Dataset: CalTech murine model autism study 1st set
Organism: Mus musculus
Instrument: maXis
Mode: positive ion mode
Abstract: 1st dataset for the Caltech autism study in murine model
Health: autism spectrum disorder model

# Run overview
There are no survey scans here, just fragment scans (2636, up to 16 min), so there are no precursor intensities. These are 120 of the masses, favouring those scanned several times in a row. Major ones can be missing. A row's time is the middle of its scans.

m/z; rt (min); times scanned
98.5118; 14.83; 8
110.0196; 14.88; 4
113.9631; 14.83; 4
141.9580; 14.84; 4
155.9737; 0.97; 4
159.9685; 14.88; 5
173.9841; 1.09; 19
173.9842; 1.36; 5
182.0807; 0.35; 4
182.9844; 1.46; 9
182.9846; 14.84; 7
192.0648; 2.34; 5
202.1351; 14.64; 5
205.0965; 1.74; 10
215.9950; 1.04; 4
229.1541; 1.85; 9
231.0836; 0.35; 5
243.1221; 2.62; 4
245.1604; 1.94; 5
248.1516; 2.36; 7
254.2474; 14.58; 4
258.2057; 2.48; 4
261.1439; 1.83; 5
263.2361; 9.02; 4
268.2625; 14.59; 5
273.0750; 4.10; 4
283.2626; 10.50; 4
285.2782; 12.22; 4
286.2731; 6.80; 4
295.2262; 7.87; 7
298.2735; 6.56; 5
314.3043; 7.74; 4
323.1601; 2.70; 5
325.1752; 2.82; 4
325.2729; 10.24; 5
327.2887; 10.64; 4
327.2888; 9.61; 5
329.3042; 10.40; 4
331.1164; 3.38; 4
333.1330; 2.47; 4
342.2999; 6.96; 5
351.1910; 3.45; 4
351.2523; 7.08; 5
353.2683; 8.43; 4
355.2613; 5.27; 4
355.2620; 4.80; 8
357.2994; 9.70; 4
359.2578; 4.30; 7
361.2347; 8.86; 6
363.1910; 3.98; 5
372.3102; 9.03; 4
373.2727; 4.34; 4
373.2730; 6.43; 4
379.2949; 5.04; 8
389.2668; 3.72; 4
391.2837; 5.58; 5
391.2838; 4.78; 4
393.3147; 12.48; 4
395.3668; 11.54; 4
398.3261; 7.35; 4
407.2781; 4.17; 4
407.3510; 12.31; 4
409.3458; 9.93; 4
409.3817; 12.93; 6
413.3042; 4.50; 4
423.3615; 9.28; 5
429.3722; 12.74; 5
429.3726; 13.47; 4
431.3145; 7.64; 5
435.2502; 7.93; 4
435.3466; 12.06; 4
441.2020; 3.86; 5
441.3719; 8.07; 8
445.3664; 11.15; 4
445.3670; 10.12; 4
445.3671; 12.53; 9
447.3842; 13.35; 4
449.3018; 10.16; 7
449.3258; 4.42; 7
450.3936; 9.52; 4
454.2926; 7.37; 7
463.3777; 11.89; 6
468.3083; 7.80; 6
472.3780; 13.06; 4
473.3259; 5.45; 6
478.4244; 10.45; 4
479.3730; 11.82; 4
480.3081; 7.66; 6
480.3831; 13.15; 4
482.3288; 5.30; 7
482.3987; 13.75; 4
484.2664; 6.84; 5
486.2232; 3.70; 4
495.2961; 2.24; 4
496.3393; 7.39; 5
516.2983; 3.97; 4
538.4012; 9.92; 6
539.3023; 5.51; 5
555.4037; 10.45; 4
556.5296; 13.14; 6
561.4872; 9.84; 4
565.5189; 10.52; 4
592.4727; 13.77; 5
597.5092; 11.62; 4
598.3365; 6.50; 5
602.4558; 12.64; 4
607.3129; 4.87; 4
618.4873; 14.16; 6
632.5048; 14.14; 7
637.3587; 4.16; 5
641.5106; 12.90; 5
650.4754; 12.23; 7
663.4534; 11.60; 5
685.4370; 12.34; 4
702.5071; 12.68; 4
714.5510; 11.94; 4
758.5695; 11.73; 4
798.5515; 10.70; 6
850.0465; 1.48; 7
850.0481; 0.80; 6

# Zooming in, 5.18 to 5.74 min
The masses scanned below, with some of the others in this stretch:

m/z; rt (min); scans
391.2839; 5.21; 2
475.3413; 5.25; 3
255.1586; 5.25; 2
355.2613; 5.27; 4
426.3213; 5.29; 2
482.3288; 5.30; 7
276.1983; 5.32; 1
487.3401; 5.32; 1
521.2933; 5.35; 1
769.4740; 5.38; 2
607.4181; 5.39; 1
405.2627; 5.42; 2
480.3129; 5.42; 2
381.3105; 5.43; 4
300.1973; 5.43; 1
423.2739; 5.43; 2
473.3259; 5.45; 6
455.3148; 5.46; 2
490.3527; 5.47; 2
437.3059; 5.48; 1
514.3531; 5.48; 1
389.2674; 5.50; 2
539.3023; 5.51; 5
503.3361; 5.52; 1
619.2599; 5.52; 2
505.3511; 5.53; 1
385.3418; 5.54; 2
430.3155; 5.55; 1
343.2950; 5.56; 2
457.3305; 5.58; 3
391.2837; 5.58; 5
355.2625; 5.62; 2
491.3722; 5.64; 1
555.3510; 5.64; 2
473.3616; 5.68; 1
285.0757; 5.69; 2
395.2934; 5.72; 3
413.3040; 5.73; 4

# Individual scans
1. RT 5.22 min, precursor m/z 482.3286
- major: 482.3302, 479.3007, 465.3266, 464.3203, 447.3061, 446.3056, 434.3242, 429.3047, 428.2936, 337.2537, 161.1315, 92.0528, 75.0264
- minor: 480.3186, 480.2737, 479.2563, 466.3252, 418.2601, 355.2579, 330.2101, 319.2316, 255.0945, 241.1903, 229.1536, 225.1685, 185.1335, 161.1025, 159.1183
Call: Neutral losses: 2 H2O to 446.3056, CH4S to 434.3242. Fragments with one fitting formula: 161.1315 C12H17+.

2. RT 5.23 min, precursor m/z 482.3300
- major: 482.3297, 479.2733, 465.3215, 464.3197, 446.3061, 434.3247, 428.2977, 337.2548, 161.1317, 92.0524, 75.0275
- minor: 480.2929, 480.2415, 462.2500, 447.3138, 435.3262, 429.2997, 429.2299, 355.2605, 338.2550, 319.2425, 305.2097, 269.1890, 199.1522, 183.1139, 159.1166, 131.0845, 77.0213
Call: Neutral losses: H2O to 464.3197, CH4S to 434.3247, 3 H2O to 428.2977. Fragments with one fitting formula: 161.1317 C12H17+, 159.1166 C12H15+, 131.0845 C10H11+.

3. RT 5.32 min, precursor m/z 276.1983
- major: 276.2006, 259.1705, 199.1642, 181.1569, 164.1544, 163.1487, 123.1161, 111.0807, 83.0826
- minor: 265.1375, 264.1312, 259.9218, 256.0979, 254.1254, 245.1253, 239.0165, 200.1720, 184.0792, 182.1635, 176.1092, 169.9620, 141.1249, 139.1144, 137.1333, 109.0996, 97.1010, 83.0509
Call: Best ion formula, uncertain: C14H30NO2S+.

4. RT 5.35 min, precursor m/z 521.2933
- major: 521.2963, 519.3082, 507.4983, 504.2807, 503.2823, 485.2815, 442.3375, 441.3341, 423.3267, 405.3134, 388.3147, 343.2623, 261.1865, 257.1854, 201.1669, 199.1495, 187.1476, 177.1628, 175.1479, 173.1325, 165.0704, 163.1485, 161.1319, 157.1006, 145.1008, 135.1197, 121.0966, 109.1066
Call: Neutral losses: H2O to 503.2823. Fragments with one fitting formula: 173.1325 C13H17+, 161.1319 C12H17+, 157.1006 C12H13+, 145.1008 C11H13+, 121.0966 C4H13N2O2+.

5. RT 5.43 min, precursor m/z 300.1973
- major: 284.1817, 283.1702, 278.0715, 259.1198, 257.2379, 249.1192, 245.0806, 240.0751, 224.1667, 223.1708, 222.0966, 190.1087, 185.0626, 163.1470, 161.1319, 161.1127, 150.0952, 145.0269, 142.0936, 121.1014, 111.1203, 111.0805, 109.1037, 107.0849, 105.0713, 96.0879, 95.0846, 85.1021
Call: Neutral losses: NH3 to 283.1702. Fragments with one fitting formula: 163.1470 C12H19+, 121.1014 C9H13+, 111.0805 C7H11O+, 107.0849 C8H11+, 95.0846 C7H11+.

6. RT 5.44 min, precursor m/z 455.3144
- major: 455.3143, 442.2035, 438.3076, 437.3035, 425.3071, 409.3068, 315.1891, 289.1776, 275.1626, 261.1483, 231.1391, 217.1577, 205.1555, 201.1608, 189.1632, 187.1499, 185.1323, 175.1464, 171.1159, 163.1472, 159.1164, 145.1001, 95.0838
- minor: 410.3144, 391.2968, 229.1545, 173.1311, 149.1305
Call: The ion is C29H43O4+. Confidence 1.00.
Assigned peaks:
  145.1001 C11H13+
  159.1164 C12H15+
  163.1472 C12H19+
  171.1159 C13H15+
  173.1311 C13H17+
  185.1323 C14H17+
  189.1632 C14H21+
  217.1577 C15H21O+
  261.1483 C16H21O3+
  275.1626 C17H23O3+
  289.1776 C18H25O3+
  391.2968 C28H39O+ (CH2O2 + H2O lost)
  437.3035 C29H41O3+ (H2O lost)
  455.3143 C29H43O4+ (precursor)

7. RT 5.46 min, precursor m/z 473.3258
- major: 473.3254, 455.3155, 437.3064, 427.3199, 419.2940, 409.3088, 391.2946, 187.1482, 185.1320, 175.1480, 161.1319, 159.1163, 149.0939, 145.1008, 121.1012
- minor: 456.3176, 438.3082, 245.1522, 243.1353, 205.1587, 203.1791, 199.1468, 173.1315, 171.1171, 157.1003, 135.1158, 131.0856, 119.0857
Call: The ion is C29H45O5+. Confidence 1.00.
Assigned peaks:
  119.0857 C9H11+
  121.1012 C9H13+
  131.0856 C10H11+
  135.1158 C10H15+
  145.1008 C11H13+
  157.1003 C12H13+
  159.1163 C12H15+
  161.1319 C12H17+
  171.1171 C13H15+
  173.1315 C13H17+
  175.1480 C13H19+
  185.1320 C14H17+
  187.1482 C14H19+
  199.1468 C15H19+
  203.1791 C15H23+
  205.1587 C14H21O+
  245.1522 C16H21O2+
  409.3088 C28H41O2+ (CH2O2 + H2O lost)
  419.2940 C29H39O2+ (3 H2O lost)
  427.3199 C28H43O3+ (CH2O2 lost)
  455.3155 C29H43O4+ (H2O lost)
  473.3254 C29H45O5+ (precursor)

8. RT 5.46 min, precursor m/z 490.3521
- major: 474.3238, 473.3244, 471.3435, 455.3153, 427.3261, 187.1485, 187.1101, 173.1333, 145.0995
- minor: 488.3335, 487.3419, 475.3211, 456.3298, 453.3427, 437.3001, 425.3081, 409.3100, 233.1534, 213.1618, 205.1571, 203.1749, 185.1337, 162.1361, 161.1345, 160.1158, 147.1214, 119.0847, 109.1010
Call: The ion is C29H48NO5+. Confidence 0.94.
Assigned peaks:
  109.1010 C8H13+
  119.0847 C9H11+
  187.1485 C14H19+
  205.1571 C14H21O+
  233.1534 C15H21O2+
  409.3100 C28H41O2+
  455.3153 C29H43O4+ (H2O + NH3 lost)
  473.3244 C29H45O5+ (NH3 lost)

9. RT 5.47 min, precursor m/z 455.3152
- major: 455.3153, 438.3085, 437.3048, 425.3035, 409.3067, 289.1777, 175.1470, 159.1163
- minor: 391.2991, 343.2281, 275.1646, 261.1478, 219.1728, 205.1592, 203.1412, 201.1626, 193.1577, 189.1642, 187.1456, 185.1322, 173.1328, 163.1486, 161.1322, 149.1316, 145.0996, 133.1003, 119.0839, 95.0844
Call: The ion is C29H43O4+. Confidence 1.00.
Assigned peaks:
  95.0844 C7H11+
  133.1003 C10H13+
  149.1316 C11H17+
  159.1163 C12H15+
  161.1322 C12H17+
  163.1486 C12H19+
  173.1328 C13H17+
  175.1470 C13H19+
  185.1322 C14H17+
  189.1642 C14H21+
  193.1577 C13H21O+
  201.1626 C15H21+
  219.1728 C15H23O+
  261.1478 C16H21O3+
  275.1646 C17H23O3+
  289.1777 C18H25O3+
  391.2991 C28H39O+ (CH2O2 + H2O lost)
  425.3035 C28H41O3+ (CH2O lost)
  437.3048 C29H41O3+ (H2O lost)
  455.3153 C29H43O4+ (precursor)

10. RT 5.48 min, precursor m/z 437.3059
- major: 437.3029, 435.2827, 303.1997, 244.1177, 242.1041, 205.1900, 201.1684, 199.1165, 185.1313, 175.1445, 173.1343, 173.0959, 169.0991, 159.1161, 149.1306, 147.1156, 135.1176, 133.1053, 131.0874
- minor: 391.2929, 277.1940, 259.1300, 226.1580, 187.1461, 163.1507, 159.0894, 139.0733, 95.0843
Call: Best ion formula, uncertain: C29H41O3+. This ion alone may not settle the call. Some main peaks are unassigned, so the spectrum may be mixed.

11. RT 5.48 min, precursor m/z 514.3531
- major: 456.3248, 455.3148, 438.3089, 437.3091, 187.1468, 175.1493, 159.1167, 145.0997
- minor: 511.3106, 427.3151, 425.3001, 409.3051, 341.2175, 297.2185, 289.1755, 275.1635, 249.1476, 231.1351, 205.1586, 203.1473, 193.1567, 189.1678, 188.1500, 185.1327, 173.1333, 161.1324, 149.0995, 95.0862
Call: Best ion formula, uncertain: C31H48NO5+.

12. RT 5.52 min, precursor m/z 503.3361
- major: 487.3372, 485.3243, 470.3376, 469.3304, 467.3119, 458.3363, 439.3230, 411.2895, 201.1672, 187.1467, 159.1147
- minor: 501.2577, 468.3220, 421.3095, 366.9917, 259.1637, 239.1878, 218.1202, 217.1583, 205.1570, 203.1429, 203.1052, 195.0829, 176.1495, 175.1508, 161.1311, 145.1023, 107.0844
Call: The ion is C30H47O6+. Confidence 0.98.
Assigned peaks:
  107.0844 C8H11+
  161.1311 C12H17+
  187.1467 C14H19+
  203.1052 C13H15O2+
  203.1429 C14H19O+
  217.1583 C15H21O+
  411.2895 C27H39O3+ (C3H8O3 lost)
  421.3095 C29H41O2+
  458.3363 C29H46O4+•
  467.3119 C30H43O4+ (2 H2O lost)
  485.3243 C30H45O5+ (H2O lost)

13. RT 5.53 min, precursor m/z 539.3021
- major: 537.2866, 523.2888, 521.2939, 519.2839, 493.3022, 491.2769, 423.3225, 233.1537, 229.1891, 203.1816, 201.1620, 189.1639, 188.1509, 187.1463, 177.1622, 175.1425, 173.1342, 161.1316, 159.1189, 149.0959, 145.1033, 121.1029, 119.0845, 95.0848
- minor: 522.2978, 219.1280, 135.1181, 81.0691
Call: Fragments with one fitting formula: 161.1316 C12H17+, 149.0959 C10H13O+, 119.0845 C9H11+, 95.0848 C7H11+, 81.0691 C6H9+.

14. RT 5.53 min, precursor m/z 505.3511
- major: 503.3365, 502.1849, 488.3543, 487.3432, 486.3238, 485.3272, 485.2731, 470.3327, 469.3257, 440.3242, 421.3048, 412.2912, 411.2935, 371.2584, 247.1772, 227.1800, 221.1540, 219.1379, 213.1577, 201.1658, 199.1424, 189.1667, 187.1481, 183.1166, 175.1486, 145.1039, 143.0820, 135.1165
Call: The ion is C30H49O6+.

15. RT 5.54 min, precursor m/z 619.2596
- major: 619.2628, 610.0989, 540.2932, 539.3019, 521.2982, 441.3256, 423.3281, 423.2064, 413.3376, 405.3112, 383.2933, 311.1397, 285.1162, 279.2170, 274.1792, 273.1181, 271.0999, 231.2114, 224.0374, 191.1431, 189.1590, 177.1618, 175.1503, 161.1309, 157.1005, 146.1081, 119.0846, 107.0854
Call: Neutral losses: SO3 to 539.3019. Fragments with one fitting formula: 157.1005 C12H13+, 119.0846 C9H11+, 107.0854 C8H11+.

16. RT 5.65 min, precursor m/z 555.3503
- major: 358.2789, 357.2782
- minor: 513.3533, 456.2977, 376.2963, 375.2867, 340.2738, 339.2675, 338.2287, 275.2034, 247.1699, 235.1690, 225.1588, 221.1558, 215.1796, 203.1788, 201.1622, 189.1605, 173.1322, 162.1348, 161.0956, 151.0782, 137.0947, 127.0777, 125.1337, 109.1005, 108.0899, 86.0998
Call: C30H51O9+; most likely C30H50O9 as [M+H]+. No structure assigned. Confidence 0.82. Likely class: Steroids and steroid derivatives.
Assigned peaks:
  109.1005 C8H13+
  161.0956 C11H13O+
  201.1622 C15H21+
  203.1788 C15H23+
  215.1796 C16H23+
  235.1690 C15H23O2+
  357.2782 C24H37O2+
  375.2867 C24H39O3+
Candidates for C30H50O9 [M+H]+, with the chance of each:
  CC(CCC(=O)O)C1CCC2C3CCC4CC(OC5OC(CO)C(O)C(O)C5O)CCC4(C)C3CC(O)C12C, p=0.11
  other, p=0.89

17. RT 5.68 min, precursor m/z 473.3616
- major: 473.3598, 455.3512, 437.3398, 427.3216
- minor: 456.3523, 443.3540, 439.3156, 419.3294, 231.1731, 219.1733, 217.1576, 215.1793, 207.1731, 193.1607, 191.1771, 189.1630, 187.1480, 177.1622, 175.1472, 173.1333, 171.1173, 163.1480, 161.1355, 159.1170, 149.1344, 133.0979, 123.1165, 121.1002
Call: The ion is C30H49O4+. Confidence 1.00.
Assigned peaks:
  121.1002 C9H13+
  123.1165 C9H15+
  159.1170 C12H15+
  163.1480 C12H19+
  171.1173 C13H15+
  175.1472 C13H19+
  187.1480 C14H19+
  189.1630 C14H21+
  207.1731 C14H23O+
  215.1793 C16H23+
  217.1576 C15H21O+
  219.1733 C15H23O+
  231.1731 C16H23O+
  419.3294 C30H43O+ (3 H2O lost)
  437.3398 C30H45O2+ (2 H2O lost)
  455.3512 C30H47O3+ (H2O lost)
  473.3598 C30H49O4+ (precursor)

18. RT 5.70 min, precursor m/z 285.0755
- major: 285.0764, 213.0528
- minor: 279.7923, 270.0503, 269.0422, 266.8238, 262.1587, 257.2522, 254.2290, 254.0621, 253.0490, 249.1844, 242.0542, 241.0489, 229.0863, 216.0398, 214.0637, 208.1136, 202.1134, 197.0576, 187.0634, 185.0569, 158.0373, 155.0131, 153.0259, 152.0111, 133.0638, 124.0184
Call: The ion is C16H13O5+.

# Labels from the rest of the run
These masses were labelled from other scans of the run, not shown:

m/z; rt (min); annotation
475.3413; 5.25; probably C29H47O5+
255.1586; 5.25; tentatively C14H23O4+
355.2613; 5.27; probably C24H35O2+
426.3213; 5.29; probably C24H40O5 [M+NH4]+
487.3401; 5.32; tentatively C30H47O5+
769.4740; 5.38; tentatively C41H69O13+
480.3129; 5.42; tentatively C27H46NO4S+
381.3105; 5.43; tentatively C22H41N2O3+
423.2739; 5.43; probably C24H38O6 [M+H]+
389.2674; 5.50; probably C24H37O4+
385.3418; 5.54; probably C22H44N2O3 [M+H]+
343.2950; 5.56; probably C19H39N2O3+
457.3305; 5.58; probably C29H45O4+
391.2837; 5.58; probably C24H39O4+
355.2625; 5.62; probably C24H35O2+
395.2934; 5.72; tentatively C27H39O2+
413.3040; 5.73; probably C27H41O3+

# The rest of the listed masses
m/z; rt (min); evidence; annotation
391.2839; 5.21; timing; probably [M+H-H2O]+ of the molecule that gives 426.3213 (C24H40O5)
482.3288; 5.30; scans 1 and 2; unlabelled
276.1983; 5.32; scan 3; tentatively C14H30NO2S+
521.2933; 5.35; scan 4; unlabelled
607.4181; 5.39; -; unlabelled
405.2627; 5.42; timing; probably [M+H-H2O]+ of the molecule that gives 423.2739 (C24H38O6)
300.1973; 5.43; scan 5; unlabelled
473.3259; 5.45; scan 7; C29H45O5+
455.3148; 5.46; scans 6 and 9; C29H43O4+
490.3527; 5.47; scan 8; C29H48NO5+
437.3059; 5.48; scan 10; tentatively C29H41O3+ (the spectrum may be mixed)
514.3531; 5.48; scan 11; tentatively C31H48NO5+
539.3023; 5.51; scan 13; unlabelled
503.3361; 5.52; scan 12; C30H47O6+
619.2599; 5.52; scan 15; unlabelled
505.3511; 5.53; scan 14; probably C30H49O6+
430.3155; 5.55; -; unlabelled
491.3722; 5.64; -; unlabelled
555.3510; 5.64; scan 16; probably C30H50O9 [M+H]+
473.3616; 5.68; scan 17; C30H49O4+
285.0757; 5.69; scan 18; probably C16H13O5+

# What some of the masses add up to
- At 5.29 min, 2 masses probably come from one molecule, C24H40O5: 426.3213 [M+NH4]+ and 391.2839 [M+H-H2O]+.
- At 5.43 min, 2 masses probably come from one molecule, C24H38O6: 423.2739 [M+H]+ and 405.2627 [M+H-H2O]+.